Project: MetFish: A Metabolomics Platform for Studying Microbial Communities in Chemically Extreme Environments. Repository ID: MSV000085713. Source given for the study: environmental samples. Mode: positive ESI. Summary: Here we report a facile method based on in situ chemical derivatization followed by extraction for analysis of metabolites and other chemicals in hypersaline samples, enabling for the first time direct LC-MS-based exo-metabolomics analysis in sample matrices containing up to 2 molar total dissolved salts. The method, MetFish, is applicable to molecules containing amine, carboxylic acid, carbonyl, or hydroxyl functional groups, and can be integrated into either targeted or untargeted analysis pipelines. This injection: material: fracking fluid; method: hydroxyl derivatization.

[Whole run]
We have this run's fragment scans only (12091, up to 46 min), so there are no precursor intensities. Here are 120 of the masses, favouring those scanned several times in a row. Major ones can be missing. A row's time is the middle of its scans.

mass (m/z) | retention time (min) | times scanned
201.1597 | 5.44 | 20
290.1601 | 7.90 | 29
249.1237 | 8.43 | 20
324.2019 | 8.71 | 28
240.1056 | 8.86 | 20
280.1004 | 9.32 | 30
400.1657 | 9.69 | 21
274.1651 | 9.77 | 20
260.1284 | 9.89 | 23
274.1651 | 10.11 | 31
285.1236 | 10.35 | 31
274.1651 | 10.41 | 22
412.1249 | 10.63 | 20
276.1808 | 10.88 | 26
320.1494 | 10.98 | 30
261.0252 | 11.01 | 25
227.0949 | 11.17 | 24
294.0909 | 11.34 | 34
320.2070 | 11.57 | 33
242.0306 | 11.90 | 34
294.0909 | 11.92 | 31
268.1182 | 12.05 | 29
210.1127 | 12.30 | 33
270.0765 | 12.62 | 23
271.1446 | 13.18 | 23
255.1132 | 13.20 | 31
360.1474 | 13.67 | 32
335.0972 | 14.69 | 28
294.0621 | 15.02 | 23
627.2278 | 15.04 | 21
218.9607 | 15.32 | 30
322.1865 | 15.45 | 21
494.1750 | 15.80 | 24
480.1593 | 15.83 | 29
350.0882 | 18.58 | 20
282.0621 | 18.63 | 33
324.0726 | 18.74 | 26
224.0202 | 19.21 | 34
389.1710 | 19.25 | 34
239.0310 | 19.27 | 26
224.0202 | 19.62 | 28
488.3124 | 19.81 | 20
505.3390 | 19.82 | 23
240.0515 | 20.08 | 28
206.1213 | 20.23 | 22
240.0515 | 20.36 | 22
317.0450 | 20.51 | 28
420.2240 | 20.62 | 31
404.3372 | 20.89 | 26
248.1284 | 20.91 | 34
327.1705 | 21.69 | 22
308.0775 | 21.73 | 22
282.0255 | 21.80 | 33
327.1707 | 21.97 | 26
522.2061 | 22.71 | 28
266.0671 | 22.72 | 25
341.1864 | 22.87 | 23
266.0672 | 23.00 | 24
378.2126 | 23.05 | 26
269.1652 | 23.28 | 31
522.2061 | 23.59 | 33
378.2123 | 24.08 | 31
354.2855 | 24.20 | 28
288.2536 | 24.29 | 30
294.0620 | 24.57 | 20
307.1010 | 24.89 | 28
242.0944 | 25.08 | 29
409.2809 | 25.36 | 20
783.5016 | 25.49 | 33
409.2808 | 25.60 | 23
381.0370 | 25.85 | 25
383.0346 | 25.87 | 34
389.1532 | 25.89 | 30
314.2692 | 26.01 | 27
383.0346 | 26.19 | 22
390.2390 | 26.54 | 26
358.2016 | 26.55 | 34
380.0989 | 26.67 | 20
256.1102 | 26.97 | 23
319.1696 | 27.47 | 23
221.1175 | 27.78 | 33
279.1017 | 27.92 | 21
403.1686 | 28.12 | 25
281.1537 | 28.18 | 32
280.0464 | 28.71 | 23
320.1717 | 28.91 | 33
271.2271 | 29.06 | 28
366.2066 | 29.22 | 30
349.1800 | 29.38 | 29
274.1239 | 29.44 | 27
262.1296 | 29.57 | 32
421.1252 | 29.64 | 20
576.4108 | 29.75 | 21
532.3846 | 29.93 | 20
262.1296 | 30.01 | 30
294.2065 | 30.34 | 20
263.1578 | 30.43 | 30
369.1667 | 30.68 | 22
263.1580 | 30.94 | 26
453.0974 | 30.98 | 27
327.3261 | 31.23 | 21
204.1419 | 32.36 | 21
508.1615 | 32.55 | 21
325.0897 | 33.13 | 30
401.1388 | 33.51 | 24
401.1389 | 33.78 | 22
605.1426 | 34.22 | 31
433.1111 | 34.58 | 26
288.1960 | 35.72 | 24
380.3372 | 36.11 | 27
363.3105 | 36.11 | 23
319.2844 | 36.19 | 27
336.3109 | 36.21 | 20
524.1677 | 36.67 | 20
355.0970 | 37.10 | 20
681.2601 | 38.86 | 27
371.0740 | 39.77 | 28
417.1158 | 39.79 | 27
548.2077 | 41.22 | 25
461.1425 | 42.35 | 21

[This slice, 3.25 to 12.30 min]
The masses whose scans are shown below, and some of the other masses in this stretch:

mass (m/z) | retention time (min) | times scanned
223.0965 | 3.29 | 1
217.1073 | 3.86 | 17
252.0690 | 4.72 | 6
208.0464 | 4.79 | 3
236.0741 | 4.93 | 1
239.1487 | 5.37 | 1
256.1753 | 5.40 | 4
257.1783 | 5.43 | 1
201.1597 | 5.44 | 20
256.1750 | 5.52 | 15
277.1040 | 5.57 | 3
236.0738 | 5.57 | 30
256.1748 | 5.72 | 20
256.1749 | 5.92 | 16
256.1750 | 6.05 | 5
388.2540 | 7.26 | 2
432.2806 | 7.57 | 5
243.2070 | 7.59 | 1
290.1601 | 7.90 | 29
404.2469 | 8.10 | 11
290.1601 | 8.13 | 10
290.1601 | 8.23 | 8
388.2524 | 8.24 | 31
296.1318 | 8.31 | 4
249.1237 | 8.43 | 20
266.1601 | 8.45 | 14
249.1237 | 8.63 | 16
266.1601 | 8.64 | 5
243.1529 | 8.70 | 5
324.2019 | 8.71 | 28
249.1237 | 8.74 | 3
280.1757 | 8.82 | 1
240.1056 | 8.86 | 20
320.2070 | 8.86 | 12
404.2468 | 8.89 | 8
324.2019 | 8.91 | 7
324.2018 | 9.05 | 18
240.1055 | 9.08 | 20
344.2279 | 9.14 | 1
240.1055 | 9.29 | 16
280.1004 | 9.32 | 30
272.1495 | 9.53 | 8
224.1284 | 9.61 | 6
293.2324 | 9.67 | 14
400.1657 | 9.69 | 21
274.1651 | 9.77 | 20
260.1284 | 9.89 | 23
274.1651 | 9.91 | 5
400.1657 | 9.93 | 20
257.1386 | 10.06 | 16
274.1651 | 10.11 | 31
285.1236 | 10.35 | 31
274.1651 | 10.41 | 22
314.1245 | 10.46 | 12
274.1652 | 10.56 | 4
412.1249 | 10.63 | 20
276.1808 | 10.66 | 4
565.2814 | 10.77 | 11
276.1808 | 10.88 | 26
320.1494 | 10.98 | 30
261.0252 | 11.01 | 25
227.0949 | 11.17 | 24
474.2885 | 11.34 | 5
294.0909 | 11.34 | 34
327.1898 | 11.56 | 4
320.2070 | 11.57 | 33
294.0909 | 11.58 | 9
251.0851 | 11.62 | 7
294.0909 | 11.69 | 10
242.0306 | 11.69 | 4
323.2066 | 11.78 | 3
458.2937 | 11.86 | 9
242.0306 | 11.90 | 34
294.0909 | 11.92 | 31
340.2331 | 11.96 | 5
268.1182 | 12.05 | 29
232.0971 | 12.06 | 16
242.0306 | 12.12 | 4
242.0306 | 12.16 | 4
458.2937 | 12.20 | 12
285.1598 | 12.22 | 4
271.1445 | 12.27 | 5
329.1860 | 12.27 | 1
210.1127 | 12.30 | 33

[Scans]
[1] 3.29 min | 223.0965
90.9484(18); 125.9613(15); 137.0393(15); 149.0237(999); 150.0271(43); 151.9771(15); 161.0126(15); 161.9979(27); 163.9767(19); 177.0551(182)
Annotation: [M+H]+ of C12H14O4, probably Diethyl phthalate, CCOC(=O)c1ccccc1C(=O)OCC. Likely class: Benzene and substituted derivatives.
Assigned peaks: 177.0551 C10H9O3+; 149.0237 C8H5O3+
Candidates for C12H14O4 [M+H]+, with the chance of each: Diethyl phthalate, CCOC(=O)c1ccccc1C(=O)OCC (0.85); other (0.15)

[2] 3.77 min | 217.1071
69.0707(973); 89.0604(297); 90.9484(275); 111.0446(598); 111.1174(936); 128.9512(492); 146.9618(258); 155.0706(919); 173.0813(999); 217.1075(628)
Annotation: Tentatively Lactone G (AA-DEG), O=C1CCCCC(=O)OCCOCCO1 (C10H16O5, [M+H]+).
Assigned peaks: 217.1075 C10H17O5+ (precursor); 173.0813 C8H13O4+; 155.0706 C8H11O3+; 111.1174 C8H15+; 111.0446 C6H7O2+; 89.0604 C4H9O2+; 69.0707 C5H9+
Candidates for C10H16O5 [M+H]+, with the chance of each: Lactone G (AA-DEG), O=C1CCCCC(=O)OCCOCCO1 (0.56); other (0.44)

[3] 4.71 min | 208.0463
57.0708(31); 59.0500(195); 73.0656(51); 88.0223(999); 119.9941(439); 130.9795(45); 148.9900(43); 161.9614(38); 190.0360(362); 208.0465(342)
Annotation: C7H14NO2S2+; most likely C7H13NO2S2 as [M+H]+. No structure assigned.
Assigned peaks: 208.0465 C7H14NO2S2+ (precursor); 190.0360 C7H12NOS2+; 119.9941 C3H6NS2+; 88.0223 C3H6NS+; 73.0656 C4H9O+; 59.0500 C3H7O+
Candidates for C7H13NO2S2 [M+H]+, with the chance of each: CC(CSC(=S)N(C)C)C(=O)O (in silico) (0.07); 2-(dimethylcarbamothioylsulfanyl)butanoic acid, CCC(SC(=S)N(C)C)C(=O)O (0.03); other (0.90)

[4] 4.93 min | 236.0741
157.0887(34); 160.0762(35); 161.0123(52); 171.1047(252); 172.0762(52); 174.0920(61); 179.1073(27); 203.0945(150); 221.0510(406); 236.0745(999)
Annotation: Tentatively 5-(dimethylamino)naphthalene-1-sulfinic acid, CN(C)c1cccc2c(S(=O)O)cccc12 (C12H13NO2S, [M+H]+). Likely class: Naphthalenes.
Assigned peaks: 236.0745 C12H14NO2S+ (precursor); 174.0920 C11H12NO+; 172.0762 C11H10NO+; 160.0762 C10H10NO+
Candidates for C12H13NO2S [M+H]+, with the chance of each: 5-(dimethylamino)naphthalene-1-sulfinic acid, CN(C)c1cccc2c(S(=O)O)cccc12 (0.54); other (0.46)

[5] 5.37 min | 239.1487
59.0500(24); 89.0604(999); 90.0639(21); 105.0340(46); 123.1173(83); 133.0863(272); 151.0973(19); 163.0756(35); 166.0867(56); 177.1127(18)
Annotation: [M+H]+ of C10H22O6, probably pentaethylene glycol, OCCOCCOCCOCCOCCO. Likely class: Organooxygen compounds.
Assigned peaks: 133.0863 C6H13O3+ (piece *CCOCCOCCO); 123.1173 C9H15+; 105.0340 C7H5O+; 89.0604 C4H9O2+ (piece *CCOCCO)
Candidates for C10H22O6 [M+H]+, with the chance of each: pentaethylene glycol, OCCOCCOCCOCCOCCO (0.88); other (0.12)

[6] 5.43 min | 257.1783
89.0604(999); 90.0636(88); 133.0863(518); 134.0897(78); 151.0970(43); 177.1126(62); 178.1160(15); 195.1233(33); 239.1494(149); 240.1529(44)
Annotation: [M+NH4]+ of C10H22O6, probably pentaethylene glycol, OCCOCCOCCOCCOCCO. Likely class: Organooxygen compounds. What was isolated is the M+1 isotope of that ion.

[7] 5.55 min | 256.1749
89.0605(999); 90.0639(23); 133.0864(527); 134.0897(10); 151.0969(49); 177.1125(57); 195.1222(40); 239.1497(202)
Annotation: [M+NH4]+ of C10H22O6: pentaethylene glycol, OCCOCCOCCOCCOCCO. Likely class: Organooxygen compounds.
Assigned peaks: 239.1497 C10H23O6+; 195.1222 C8H19O5+ (piece *OCCOCCOCCOCCO); 177.1125 C8H17O4+ (piece *CCOCCOCCOCCO); 151.0969 C6H15O4+ (piece *OCCOCCOCCO); 133.0864 C6H13O3+ (piece *CCOCCOCCO); 89.0605 C4H9O2+ (piece *CCOCCO)
Candidates for C10H22O6 [M+NH4]+, with the chance of each: pentaethylene glycol, OCCOCCOCCOCCOCCO (0.91); other (0.09)

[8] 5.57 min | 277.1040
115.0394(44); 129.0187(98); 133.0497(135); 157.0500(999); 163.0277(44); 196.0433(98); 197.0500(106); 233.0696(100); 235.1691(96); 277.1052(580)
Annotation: Appears at about the same time as scan 7, and together they fit one molecule, C10H22O6, as [M+NH4]+ there and [M+K]+ here. Going by this scan only: No confident formula. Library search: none.

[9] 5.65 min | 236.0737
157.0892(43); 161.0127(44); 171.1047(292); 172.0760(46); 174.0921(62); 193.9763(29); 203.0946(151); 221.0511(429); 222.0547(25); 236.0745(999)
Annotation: Tentatively 5-(dimethylamino)naphthalene-1-sulfinic acid, CN(C)c1cccc2c(S(=O)O)cccc12 (C12H13NO2S, [M+H]+). Likely class: Naphthalenes.
Assigned peaks: 236.0745 C12H14NO2S+ (precursor); 174.0921 C11H12NO+; 172.0760 C11H10NO+
Candidates for C12H13NO2S [M+H]+, with the chance of each: 5-(dimethylamino)naphthalene-1-sulfinic acid, CN(C)c1cccc2c(S(=O)O)cccc12 (0.54); other (0.46)

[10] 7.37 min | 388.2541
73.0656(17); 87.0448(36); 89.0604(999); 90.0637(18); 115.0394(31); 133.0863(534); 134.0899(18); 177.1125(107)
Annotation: [M+NH4]+ of C16H34O9, probably Octaethylene glycol, OCCOCCOCCOCCOCCOCCOCCOCCO. Likely class: Organooxygen compounds.
Assigned peaks: 177.1125 C8H17O4+ (piece *CCOCCOCCOCCO); 133.0863 C6H13O3+ (piece *CCOCCOCCO); 89.0604 C4H9O2+ (piece *CCOCCO)
Candidates for C16H34O9 [M+NH4]+, with the chance of each: Octaethylene glycol, OCCOCCOCCOCCOCCOCCOCCOCCO (0.85); other (0.15)

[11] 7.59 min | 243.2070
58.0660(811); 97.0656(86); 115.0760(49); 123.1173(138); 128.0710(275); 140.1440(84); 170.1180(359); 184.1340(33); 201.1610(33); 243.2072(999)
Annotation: Ion formula probably C13H27N2O2+.
Assigned peaks: 243.2072 C13H27N2O2+ (precursor); 201.1610 C10H21N2O2+; 184.1340 C10H18NO2+; 170.1180 C9H16NO2+; 140.1440 C9H18N+; 128.0710 C6H10NO2+; 123.1173 C9H15+; 115.0760 C6H11O2+; 97.0656 C6H9O+; 58.0660 C3H8N+
Candidates for C13H26N2O2 [M+H]+, with the chance of each: propan-2-yl N-(2,2,6,6-tetramethylpiperidin-4-yl)carbamate, CC(C)OC(=O)NC1CC(C)(C)NC(C)(C)C1 (0.25); CCCOC(=O)NC1CC(C)(C)NC(C)(C)C1 (in silico) (0.03); other (0.72)

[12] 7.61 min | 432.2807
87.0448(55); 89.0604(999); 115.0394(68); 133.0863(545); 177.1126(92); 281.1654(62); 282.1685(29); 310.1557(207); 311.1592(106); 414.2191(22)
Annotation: [M+NH4]+ of C18H38O10, probably Nonaethylene glycol, OCCOCCOCCOCCOCCOCCOCCOCCOCCO. Likely class: Organooxygen compounds.
Assigned peaks: 177.1126 C8H17O4+ (piece *CCOCCOCCOCCO); 133.0863 C6H13O3+ (piece *CCOCCOCCO); 115.0394 C5H7O3+; 89.0604 C4H9O2+ (piece *CCOCCO); 87.0448 C4H7O2+
Candidates for C18H38O10 [M+NH4]+, with the chance of each: Nonaethylene glycol, OCCOCCOCCOCCOCCOCCOCCOCCOCCO (0.84); other (0.16)

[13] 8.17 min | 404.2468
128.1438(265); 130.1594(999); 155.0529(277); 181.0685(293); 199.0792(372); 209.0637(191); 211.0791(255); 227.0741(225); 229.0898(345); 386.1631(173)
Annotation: Small ions: 130.1594 C8H20N+, 128.1438 C8H18N+. Tentative formulas, best first: C20H38NO5S+, score 0.22. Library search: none.

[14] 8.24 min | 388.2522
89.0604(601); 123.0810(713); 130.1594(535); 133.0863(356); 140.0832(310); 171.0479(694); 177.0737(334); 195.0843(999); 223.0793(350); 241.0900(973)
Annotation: Ion formula probably C16H38NO9+. This spectrum alone may not be enough to confirm it. Some main peaks are unassigned, so the spectrum may be mixed.

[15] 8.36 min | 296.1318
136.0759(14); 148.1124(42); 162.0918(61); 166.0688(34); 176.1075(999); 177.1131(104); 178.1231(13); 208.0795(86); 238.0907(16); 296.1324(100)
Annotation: Ion formula probably C15H22NO3S+.
Assigned peaks: 296.1324 C15H22NO3S+ (precursor); 208.0795 C11H14NOS+; 176.1075 C11H14NO+; 162.0918 C10H12NO+; 148.1124 C10H14N+

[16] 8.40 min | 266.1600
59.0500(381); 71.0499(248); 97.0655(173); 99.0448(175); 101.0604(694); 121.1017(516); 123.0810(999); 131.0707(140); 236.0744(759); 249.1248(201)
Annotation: C11H24NO6+; most likely C11H20O6 as [M+NH4]+. No structure assigned. A better scan would help confirm this.
Assigned peaks: 131.0707 C6H11O3+; 123.0810 C8H11O+; 121.1017 C9H13+; 101.0604 C5H9O2+; 99.0448 C5H7O2+; 97.0655 C6H9O+; 71.0499 C4H7O+; 59.0500 C3H7O+

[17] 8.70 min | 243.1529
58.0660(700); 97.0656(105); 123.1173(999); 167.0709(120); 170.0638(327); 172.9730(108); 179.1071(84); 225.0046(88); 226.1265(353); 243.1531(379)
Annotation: C12H23N2OS+; most likely C12H22N2OS as [M+H]+. No structure assigned.
Assigned peaks: 243.1531 C12H23N2OS+ (precursor); 226.1265 C12H20NOS+; 170.0638 C8H12NOS+; 123.1173 C9H15+; 97.0656 C6H9O+; 58.0660 C3H8N+

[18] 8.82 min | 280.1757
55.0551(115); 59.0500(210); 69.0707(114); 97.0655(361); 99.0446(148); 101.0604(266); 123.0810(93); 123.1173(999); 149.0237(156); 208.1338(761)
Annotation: Small ions: 69.0707 C5H9+, 59.0500 C3H7O+, 55.0551 C4H7+. Tentative formulas, best first: C12H26NO6+, score 0.49. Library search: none.

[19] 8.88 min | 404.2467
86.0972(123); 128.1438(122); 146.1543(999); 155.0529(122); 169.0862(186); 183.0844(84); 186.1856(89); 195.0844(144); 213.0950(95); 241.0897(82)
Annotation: Small ions: 146.1543 C8H20NO+, 128.1438 C8H18N+, 86.0972 C5H12N+. Tentative formulas, best first: C20H38NO5S+, score 0.41. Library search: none.

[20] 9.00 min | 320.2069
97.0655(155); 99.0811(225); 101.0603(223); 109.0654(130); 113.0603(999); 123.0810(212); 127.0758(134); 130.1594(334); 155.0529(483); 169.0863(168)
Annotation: Ion formula probably C15H30NO6+. A better scan would help confirm this.
Assigned peaks: 169.0863 C9H13O3+; 127.0758 C7H11O2+; 123.0810 C8H11O+; 113.0603 C6H9O2+; 109.0654 C7H9O+; 101.0603 C5H9O2+; 99.0811 C6H11O+; 97.0655 C6H9O+

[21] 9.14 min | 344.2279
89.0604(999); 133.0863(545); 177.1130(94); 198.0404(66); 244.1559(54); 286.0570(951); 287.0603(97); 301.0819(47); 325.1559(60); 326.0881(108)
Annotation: Tentatively heptaethylene glycol, OCCOCCOCCOCCOCCOCCOCCO (C14H30O8, [M+NH4]+). Likely class: Organooxygen compounds.
Assigned peaks: 244.1559 C12H22NO4+; 177.1130 C8H17O4+; 133.0863 C6H13O3+; 89.0604 C4H9O2+
Candidates for C14H30O8 [M+NH4]+, with the chance of each: heptaethylene glycol, OCCOCCOCCOCCOCCOCCOCCO (0.62); other (0.38)

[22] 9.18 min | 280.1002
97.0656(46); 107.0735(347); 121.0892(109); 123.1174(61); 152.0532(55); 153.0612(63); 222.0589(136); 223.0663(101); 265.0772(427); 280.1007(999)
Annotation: Ion formula probably C14H18NO3S+.
Assigned peaks: 280.1007 C14H18NO3S+ (precursor); 222.0589 C11H12NO2S+; 152.0532 C8H10NS+; 123.1174 C9H15+; 97.0656 C6H9O+

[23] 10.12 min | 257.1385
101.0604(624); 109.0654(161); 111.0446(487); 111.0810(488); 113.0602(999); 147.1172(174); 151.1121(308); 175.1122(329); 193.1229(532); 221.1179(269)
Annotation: C13H21O5+; most likely C13H20O5 as [M+H]+. No structure assigned. A better scan would help confirm this.
Assigned peaks: 221.1179 C13H17O3+; 193.1229 C12H17O2+; 175.1122 C12H15O+; 151.1121 C10H15O+; 147.1172 C11H15+; 113.0602 C6H9O2+; 111.0810 C7H11O+; 111.0446 C6H7O2+; 109.0654 C7H9O+; 101.0604 C5H9O2+

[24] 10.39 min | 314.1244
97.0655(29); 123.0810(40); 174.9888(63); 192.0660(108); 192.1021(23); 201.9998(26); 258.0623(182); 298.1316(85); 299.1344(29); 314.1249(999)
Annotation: Mass differences fit C4H8 to 258.0623. Tentative formulas, best first: C14H20NO7+, score 0.33. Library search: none.

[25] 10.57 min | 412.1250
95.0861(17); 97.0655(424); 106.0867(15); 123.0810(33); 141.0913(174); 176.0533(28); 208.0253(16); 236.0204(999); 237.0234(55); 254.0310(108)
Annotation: Tentative formulas, best first: C18H22NO10+, score 0.45. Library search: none.

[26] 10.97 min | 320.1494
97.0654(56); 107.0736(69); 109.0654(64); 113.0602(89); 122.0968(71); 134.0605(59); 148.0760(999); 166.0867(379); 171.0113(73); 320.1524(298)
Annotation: C17H22NO5+; most likely C17H21NO5 as [M+H]+. No structure assigned.
Assigned peaks: 320.1524 C17H22NO5+ (precursor); 166.0867 C9H12NO2+; 148.0760 C9H10NO+; 134.0605 C8H8NO+; 122.0968 C8H12N+; 113.0602 C6H9O2+; 109.0654 C7H9O+; 97.0654 C6H9O+

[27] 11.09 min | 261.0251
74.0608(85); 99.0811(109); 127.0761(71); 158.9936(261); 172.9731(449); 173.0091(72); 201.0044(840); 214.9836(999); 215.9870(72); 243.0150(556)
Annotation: C10H13O4S2+; most likely C10H12O4S2 as [M+H]+. No structure assigned.
Assigned peaks: 243.0150 C10H11O3S2+; 214.9836 C8H7O3S2+; 201.0044 C8H9O2S2+; 173.0091 C7H9OS2+; 172.9731 C6H5O2S2+; 158.9936 C6H7OS2+; 127.0761 C7H11O2+; 99.0811 C6H11O+

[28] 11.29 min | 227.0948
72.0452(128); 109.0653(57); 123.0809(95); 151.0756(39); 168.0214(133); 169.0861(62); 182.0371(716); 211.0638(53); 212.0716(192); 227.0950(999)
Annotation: C11H16ClN2O+; most likely C11H15ClN2O as [M+H]+. No structure assigned. Likely class: Benzene and substituted derivatives.
Assigned peaks: 227.0950 C11H16ClN2O+ (precursor); 211.0638 C10H12ClN2O+; 182.0371 C9H9ClNO+; 168.0214 C8H7ClNO+; 123.0809 C8H11O+; 109.0653 C7H9O+; 72.0452 C3H6NO+

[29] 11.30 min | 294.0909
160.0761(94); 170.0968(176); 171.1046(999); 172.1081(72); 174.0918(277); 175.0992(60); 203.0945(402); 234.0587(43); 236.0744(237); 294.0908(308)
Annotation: C13H16N3O3S+; most likely C13H15N3O3S as [M+H]+. No structure assigned. Likely class: Naphthalenes.
Assigned peaks: 294.0908 C13H16N3O3S+ (precursor); 236.0744 C12H14NO2S+; 234.0587 C12H12NO2S+; 174.0918 C11H12NO+; 170.0968 C12H12N+; 160.0761 C10H10NO+
Candidates for C13H15N3O3S [M+H]+, with the chance of each: CN(C)c1cccc2c(S(=O)(=O)NNC=O)cccc12 (in silico) (0.13); other (0.87)

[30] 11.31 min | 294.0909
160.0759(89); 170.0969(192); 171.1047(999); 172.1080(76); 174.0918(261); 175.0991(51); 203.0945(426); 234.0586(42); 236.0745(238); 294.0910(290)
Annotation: C13H16N3O3S+; most likely C13H15N3O3S as [M+H]+. No structure assigned. Likely class: Naphthalenes.
Assigned peaks: 294.0910 C13H16N3O3S+ (precursor); 236.0745 C12H14NO2S+; 234.0586 C12H12NO2S+; 174.0918 C11H12NO+; 170.0969 C12H12N+; 160.0759 C10H10NO+
Candidates for C13H15N3O3S [M+H]+, with the chance of each: CN(C)c1cccc2c(S(=O)(=O)NNC=O)cccc12 (in silico) (0.13); other (0.87)

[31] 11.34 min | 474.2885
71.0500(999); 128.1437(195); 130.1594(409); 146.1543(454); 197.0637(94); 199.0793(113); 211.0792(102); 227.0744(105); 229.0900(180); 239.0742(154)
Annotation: Small ions: 146.1543 C8H20NO+, 130.1594 C8H20N+, 128.1437 C8H18N+. Tentative formulas, best first: C24H44NO6S+, score 0.29. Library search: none.

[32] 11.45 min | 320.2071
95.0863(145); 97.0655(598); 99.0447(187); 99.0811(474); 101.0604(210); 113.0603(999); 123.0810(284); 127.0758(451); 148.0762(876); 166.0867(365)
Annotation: Composition C15H30NO6+; not identified further.
Assigned peaks: 166.0867 C9H12NO2+; 127.0758 C7H11O2+; 123.0810 C8H11O+; 113.0603 C6H9O2+; 101.0604 C5H9O2+; 99.0811 C6H11O+; 99.0447 C5H7O2+; 97.0655 C6H9O+; 95.0863 C7H11+

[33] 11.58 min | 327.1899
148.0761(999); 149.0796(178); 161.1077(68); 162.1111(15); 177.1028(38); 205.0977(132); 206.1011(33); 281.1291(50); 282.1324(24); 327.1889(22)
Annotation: C19H24N3O2+; most likely C19H23N3O2 as [M+H]+. No structure assigned. What was isolated is the M+1 isotope of that ion.

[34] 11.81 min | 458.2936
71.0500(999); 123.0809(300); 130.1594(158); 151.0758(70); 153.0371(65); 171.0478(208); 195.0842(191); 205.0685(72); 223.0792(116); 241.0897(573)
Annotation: Small ions: 130.1594 C8H20N+. Tentative formulas, best first: C24H44NO5S+, score 0.43. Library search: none.

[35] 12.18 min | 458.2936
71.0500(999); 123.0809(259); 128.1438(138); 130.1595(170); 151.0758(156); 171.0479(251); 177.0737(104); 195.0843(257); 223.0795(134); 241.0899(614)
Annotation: Small ions: 130.1595 C8H20N+, 128.1438 C8H18N+. Tentative formulas, best first: C24H44NO5S+, score 0.40. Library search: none.

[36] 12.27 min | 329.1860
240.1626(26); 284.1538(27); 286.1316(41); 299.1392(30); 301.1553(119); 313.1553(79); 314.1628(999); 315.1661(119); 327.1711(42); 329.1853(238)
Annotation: Ion formula probably C19H25N2O3+.
Assigned peaks: 329.1853 C19H25N2O3+ (precursor); 313.1553 C18H21N2O3+; 301.1553 C17H21N2O3+

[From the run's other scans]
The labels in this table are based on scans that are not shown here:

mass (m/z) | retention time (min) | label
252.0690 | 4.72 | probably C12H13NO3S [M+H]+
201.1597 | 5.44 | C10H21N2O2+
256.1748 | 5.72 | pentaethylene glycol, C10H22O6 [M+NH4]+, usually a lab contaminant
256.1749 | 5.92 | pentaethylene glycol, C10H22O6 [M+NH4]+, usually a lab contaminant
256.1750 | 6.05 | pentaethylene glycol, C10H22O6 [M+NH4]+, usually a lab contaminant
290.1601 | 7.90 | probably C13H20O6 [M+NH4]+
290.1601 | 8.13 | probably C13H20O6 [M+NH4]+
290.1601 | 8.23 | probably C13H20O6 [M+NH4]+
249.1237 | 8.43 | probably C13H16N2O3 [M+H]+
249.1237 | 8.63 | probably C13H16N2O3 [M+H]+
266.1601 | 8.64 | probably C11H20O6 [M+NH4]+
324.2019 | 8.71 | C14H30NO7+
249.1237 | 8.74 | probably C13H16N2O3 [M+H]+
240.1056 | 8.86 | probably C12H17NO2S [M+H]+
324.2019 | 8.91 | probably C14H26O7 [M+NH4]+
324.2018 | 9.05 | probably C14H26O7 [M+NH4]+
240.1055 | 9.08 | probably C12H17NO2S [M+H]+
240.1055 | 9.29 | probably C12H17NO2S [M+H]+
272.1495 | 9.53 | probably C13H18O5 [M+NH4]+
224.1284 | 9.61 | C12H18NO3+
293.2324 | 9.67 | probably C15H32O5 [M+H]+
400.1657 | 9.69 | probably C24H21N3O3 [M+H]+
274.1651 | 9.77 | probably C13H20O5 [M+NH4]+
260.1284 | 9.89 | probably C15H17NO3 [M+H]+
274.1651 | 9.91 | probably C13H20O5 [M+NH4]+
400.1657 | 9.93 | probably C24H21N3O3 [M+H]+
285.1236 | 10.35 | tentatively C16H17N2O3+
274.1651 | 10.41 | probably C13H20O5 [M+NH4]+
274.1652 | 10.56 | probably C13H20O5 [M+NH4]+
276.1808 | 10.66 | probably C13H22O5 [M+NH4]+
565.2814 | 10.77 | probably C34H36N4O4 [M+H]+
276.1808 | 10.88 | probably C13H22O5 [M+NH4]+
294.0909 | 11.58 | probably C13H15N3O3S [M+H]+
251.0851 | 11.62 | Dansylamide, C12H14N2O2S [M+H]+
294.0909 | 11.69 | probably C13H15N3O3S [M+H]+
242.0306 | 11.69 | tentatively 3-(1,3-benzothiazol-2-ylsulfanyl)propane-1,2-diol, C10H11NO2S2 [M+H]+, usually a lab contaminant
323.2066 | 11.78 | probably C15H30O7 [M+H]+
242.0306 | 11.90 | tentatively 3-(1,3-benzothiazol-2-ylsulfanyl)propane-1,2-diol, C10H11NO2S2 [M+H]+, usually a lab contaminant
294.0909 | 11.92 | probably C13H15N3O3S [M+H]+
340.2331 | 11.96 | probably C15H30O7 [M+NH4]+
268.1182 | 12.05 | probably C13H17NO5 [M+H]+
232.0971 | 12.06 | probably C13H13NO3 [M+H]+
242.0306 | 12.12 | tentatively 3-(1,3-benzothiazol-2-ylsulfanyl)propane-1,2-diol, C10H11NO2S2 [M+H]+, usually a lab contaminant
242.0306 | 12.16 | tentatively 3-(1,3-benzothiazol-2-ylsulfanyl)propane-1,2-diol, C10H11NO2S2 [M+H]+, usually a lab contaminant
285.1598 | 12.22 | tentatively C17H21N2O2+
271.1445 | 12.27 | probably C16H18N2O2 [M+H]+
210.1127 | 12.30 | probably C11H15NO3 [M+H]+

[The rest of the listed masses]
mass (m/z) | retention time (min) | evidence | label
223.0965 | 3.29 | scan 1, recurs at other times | likely Diethyl phthalate, C12H14O4 [M+H]+, usually a lab contaminant (perhaps background, or a peak's tail)
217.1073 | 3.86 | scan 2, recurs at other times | tentatively Lactone G (AA-DEG), C10H16O5 [M+H]+, usually a lab contaminant (perhaps background, or a peak's tail)
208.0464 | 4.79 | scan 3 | probably C7H13NO2S2 [M+H]+
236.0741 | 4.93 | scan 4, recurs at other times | tentatively 5-(dimethylamino)naphthalene-1-sulfinic acid, C12H13NO2S [M+H]+ (perhaps background, or a peak's tail)
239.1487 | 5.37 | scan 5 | likely pentaethylene glycol, C10H22O6 [M+H]+, usually a lab contaminant
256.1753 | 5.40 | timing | probably [M+NH4]+ of the molecule that gives 239.1487 (likely pentaethylene glycol), usually a lab contaminant
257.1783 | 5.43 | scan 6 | perhaps an isotope peak of C10H26NO6+
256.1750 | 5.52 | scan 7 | pentaethylene glycol, C10H22O6 [M+NH4]+, usually a lab contaminant
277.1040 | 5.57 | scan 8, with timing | probably [M+K]+ of the molecule that gives 256.1750 (pentaethylene glycol), usually a lab contaminant
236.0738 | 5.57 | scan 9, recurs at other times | tentatively 5-(dimethylamino)naphthalene-1-sulfinic acid, C12H13NO2S [M+H]+ (perhaps background, or a peak's tail)
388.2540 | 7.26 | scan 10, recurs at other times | likely Octaethylene glycol, C16H34O9 [M+NH4]+, usually a lab contaminant (perhaps background, or a peak's tail)
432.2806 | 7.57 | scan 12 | likely Nonaethylene glycol, C18H38O10 [M+NH4]+, usually a lab contaminant
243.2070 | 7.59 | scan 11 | tentatively C13H27N2O2+
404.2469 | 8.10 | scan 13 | no label
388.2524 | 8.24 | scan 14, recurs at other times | tentatively C16H38NO9+ (the spectrum may be mixed) (perhaps background, or a peak's tail)
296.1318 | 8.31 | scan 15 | tentatively C15H22NO3S+
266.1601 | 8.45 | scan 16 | probably C11H20O6 [M+NH4]+
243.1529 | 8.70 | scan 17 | probably C12H22N2OS [M+H]+
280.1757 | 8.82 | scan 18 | no label
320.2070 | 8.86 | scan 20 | tentatively C15H30NO6+
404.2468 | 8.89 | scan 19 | no label
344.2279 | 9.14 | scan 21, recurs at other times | tentatively heptaethylene glycol, C14H30O8 [M+NH4]+, usually a lab contaminant (perhaps background, or a peak's tail)
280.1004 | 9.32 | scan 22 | tentatively C14H18NO3S+
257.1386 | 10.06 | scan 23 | probably C13H20O5 [M+H]+
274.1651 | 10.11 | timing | probably [M+NH4]+ of the molecule that gives 257.1386 (C13H20O5)
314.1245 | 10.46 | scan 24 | no label
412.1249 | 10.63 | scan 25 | no label
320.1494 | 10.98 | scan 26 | probably C17H21NO5 [M+H]+
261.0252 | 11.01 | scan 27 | probably C10H12O4S2 [M+H]+
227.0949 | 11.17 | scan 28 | probably C11H15ClN2O [M+H]+
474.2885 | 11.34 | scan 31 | no label
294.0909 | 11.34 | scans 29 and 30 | probably C13H15N3O3S [M+H]+
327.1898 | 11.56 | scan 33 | perhaps an isotope peak of C19H24N3O2+
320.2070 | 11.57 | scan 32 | C15H30NO6+
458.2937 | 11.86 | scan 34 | no label
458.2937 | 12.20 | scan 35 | no label
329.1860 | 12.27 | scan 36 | tentatively C19H25N2O3+

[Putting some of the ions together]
- At 5.37 min, 2 masses probably come from one molecule, likely pentaethylene glycol (C10H22O6), usually a lab contaminant: 239.1487 [M+H]+ and 256.1753 [M+NH4]+.
- At 5.52 min, 2 masses probably come from one molecule, pentaethylene glycol (C10H22O6), usually a lab contaminant: 256.1750 [M+NH4]+ and 277.1040 [M+K]+.
- At 10.06 min, 2 masses probably come from one molecule, C13H20O5: 257.1386 [M+H]+ and 274.1651 [M+NH4]+.